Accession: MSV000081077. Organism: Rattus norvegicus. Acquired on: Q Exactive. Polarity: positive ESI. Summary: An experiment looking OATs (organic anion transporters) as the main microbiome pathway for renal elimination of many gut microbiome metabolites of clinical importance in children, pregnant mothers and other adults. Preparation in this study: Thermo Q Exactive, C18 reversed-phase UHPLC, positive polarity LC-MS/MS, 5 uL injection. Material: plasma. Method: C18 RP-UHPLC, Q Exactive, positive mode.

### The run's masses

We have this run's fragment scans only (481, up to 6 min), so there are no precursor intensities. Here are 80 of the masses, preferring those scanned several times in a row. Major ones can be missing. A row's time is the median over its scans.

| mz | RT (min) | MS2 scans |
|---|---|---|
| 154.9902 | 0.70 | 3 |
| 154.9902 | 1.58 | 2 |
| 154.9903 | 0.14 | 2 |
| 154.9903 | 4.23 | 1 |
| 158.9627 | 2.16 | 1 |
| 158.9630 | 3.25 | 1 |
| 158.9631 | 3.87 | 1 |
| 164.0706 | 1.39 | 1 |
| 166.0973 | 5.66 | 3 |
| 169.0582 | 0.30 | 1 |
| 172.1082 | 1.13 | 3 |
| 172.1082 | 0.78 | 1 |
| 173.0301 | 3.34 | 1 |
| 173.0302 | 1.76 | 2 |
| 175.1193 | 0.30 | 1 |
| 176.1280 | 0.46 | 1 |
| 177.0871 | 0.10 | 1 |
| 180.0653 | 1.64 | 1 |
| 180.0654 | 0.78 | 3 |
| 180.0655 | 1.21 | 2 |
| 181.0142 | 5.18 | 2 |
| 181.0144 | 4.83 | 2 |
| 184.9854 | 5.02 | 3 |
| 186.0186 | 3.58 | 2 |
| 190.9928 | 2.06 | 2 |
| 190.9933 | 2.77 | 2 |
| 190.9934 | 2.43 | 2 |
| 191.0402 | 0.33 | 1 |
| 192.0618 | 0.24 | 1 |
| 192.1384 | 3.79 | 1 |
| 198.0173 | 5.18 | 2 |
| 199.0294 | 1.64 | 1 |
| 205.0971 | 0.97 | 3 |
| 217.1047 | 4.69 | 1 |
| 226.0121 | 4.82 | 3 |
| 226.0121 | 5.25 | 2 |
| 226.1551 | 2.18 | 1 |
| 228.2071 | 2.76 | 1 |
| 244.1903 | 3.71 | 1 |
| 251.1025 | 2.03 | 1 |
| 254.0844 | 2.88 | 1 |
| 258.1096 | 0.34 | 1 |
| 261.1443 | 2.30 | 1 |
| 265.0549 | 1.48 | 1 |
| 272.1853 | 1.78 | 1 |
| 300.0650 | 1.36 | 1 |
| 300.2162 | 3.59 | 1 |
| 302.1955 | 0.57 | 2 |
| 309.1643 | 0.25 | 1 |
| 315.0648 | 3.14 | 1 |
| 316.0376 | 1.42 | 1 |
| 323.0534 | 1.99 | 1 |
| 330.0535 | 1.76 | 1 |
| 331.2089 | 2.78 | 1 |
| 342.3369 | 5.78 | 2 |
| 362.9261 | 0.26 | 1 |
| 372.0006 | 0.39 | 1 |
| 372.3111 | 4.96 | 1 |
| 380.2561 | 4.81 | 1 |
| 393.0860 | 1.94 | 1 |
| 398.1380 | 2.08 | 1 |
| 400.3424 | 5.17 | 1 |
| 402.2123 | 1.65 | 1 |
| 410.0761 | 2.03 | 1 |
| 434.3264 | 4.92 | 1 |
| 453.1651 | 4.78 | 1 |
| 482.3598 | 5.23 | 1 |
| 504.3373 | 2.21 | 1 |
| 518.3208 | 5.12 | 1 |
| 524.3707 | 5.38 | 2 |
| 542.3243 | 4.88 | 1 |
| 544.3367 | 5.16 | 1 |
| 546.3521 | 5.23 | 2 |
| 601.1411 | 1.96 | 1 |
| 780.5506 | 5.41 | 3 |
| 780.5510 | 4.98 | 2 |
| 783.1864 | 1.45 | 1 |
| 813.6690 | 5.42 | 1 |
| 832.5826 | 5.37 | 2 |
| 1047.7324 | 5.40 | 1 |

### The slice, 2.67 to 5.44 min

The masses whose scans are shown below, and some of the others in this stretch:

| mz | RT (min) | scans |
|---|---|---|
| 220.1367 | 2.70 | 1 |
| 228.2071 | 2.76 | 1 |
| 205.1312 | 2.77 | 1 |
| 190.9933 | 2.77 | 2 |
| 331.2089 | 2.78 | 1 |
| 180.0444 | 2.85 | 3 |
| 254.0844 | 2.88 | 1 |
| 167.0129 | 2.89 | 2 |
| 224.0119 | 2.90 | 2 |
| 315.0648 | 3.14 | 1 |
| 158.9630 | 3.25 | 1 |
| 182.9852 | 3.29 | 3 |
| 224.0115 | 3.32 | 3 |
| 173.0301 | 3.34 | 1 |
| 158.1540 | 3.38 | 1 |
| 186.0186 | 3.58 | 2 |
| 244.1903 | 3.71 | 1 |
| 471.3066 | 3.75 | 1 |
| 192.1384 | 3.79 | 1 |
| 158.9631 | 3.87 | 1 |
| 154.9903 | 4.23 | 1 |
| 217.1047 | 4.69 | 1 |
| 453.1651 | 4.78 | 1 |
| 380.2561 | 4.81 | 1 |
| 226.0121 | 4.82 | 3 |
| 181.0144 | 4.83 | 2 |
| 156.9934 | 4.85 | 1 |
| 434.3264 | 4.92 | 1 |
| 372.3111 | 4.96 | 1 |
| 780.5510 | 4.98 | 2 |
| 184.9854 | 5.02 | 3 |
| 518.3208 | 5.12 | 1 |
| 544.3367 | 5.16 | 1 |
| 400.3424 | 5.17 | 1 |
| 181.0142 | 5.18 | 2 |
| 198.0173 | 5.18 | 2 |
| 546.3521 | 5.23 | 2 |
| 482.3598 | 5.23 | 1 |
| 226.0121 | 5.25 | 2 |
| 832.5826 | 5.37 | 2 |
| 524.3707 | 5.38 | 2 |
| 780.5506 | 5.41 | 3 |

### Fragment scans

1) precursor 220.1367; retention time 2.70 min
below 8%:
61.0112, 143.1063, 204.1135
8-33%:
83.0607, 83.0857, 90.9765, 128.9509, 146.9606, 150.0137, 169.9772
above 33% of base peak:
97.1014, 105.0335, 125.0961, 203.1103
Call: Tentative composition C10H22NO2S+.

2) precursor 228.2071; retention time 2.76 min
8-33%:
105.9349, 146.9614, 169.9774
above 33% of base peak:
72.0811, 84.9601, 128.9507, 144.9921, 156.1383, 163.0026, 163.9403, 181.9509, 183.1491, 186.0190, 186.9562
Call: Tentative composition C12H26N3O+. The call may need more than this one scan. Some main peaks are unassigned, so the spectrum may be mixed.

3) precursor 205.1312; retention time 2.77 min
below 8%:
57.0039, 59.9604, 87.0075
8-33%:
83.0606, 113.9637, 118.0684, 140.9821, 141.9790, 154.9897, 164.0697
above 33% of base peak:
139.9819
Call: The ion is C10H18N2NaO+. Another ion of the same compound would help confirm this. Some main peaks are unassigned, so the spectrum may be mixed.

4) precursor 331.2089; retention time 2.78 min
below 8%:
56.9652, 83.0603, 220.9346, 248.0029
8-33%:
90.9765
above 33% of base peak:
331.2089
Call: Tentative composition C15H32NaO6+. Another ion of the same compound would help confirm this.

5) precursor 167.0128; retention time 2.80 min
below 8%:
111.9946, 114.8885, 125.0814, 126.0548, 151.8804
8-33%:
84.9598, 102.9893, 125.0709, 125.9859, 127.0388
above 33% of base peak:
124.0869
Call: No confident match or formula.

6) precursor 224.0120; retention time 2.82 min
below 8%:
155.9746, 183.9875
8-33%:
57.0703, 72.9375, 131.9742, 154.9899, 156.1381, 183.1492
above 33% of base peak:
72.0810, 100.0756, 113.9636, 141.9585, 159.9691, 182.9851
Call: Likely inorganic or metal-containing ion.

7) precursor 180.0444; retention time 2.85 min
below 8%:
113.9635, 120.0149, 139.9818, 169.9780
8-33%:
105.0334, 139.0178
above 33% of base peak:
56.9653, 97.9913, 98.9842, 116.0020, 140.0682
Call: Likely calcium adduct ion: CaC6H10N3O+. A better scan would help confirm this.

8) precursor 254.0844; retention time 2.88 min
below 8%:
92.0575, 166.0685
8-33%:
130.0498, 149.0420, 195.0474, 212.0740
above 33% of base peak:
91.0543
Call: [M+H]+ of C12H15NO3S, probably Benzylmercapturic acid, CC(=O)NC(CSCc1ccccc1)C(=O)O. Likely class: Carboxylic acids and derivatives.
Ranked candidates for C12H15NO3S [M+H]+:
- Benzylmercapturic acid, CC(=O)NC(CSCc1ccccc1)C(=O)O: 0.78
- something else: 0.22
Peak assignments:
- 91.0543 C7H7+ benzyl/tropylium
- 130.0498 C5H8NO3+ (*CC(NC(C)=O)C(=O)O)
- 149.0420 C9H9S+
- 166.0685 C9H12NS+ (C3H4O3 lost)
- 195.0474 C10H11O2S+ (*C(CSCc1ccccc1)C(=O)O)
- 212.0740 C10H14NO2S+ (C2H2O lost)

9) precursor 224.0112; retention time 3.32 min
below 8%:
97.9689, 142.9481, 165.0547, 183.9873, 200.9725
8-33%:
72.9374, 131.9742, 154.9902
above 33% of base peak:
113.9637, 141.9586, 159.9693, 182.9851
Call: Likely inorganic or metal-containing ion.

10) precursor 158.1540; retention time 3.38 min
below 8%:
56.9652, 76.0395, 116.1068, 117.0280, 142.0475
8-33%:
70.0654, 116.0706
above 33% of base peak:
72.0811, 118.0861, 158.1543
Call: Likely formula C9H19NO ([M+H]+, ion C9H20NO+).
Peak assignments:
- 70.0654 C4H8N+ (C5H12O lost)
- 72.0811 C4H10N+ (C5H10O lost)
- 116.1068 C6H14NO+ (C3H6 lost)
- 158.1543 C9H20NO+ (precursor)

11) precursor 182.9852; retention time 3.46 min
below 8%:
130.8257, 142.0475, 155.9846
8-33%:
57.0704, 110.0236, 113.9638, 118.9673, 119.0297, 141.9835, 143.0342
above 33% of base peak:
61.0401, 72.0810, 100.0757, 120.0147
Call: Likely inorganic or metal-containing ion. A better scan would help confirm this.

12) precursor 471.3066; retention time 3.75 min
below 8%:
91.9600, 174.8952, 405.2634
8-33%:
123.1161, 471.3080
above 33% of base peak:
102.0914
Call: Likely formula C24H42N2O7 ([M+H]+, ion C24H43N2O7+). A better scan would help confirm this.
Peak assignments:
- 102.0914 C5H12NO+
- 123.1161 C9H15+
- 471.3080 C24H43N2O7+ (precursor)

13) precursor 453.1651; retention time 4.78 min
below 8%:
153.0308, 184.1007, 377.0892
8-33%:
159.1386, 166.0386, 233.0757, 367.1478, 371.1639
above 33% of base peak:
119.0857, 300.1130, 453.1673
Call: Small ions: 159.1386 C9H19O2+, 119.0857 C9H11+. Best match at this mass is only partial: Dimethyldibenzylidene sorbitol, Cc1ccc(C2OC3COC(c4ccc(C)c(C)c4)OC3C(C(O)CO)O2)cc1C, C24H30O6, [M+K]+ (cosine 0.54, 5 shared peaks).

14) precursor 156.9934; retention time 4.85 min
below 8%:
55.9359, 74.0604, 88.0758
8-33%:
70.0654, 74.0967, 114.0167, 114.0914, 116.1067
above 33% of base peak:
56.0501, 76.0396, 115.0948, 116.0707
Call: No confident match or formula.

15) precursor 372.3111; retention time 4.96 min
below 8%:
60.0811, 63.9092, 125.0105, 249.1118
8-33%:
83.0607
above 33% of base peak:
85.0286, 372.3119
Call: Tentative composition C21H42NO4+. Likely class: Fatty Acyls.
Peak assignments:
- 60.0811 C3H10N+
- 85.0286 C4H5O2+
- 372.3119 C21H42NO4+ (precursor)

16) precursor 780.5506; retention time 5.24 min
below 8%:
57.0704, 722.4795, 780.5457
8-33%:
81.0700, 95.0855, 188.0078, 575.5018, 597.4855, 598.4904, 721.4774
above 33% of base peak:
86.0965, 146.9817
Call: Likely formula C42H80NO8P ([M+Na]+, ion C42H80NNaO8P+).
Peak assignments:
- 57.0704 C4H9+
- 81.0700 C6H9+
- 86.0965 C5H12N+
- 95.0855 C7H11+
- 146.9817 C2H5NaO4P+
- 188.0078 C4H8NNaO4P+
- 721.4774 C39H71NaO8P+ (C3H9N lost)
- 780.5457 C42H80NNaO8P+ (precursor)

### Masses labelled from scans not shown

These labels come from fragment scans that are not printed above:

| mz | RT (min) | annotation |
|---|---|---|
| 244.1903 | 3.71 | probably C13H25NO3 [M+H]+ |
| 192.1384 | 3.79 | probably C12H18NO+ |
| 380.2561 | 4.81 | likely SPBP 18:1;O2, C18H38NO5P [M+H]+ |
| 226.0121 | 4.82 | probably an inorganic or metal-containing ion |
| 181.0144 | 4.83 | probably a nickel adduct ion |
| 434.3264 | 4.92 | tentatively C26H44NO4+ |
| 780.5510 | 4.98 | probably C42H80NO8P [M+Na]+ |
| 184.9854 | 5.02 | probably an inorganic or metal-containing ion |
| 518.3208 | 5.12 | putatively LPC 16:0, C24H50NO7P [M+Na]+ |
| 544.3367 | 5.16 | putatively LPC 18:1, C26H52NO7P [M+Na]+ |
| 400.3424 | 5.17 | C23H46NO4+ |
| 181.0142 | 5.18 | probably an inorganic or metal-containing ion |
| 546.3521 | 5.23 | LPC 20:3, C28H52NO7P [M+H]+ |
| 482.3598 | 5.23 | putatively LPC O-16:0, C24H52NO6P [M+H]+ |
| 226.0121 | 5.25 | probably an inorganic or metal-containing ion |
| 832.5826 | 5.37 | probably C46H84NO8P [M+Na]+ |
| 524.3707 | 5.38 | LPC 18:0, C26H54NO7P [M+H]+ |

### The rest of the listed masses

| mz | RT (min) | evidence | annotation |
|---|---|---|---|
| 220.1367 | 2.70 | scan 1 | tentatively C10H22NO2S+ |
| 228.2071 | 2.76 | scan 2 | tentatively C12H26N3O+ (the spectrum may be mixed) |
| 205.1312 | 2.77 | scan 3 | probably C10H18N2NaO+ (the spectrum may be mixed) |
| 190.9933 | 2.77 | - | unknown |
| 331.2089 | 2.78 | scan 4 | tentatively C15H32NaO6+ |
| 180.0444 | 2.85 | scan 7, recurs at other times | probably a calcium adduct ion (perhaps background, or a peak's tail) |
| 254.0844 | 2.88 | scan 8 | likely Benzylmercapturic acid, C12H15NO3S [M+H]+ |
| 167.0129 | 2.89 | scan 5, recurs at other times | unknown (perhaps background, or a peak's tail) |
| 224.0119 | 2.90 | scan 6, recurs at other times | probably an inorganic or metal-containing ion (perhaps background, or a peak's tail) |
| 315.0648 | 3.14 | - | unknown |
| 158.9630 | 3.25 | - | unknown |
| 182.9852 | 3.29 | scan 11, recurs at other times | probably an inorganic or metal-containing ion (perhaps background, or a peak's tail) |
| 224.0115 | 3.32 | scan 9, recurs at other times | probably an inorganic or metal-containing ion (perhaps background, or a peak's tail) |
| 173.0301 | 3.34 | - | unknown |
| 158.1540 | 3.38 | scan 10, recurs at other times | probably C9H19NO [M+H]+ (perhaps background, or a peak's tail) |
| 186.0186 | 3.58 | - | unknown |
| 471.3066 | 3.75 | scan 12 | probably C24H42N2O7 [M+H]+ |
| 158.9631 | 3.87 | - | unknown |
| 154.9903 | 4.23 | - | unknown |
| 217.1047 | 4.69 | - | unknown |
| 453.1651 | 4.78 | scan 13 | unknown |
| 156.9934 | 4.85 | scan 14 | unknown |
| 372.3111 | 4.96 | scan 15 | tentatively C21H42NO4+ |
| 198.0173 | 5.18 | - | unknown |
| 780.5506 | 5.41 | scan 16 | probably C42H80NO8P [M+Na]+ |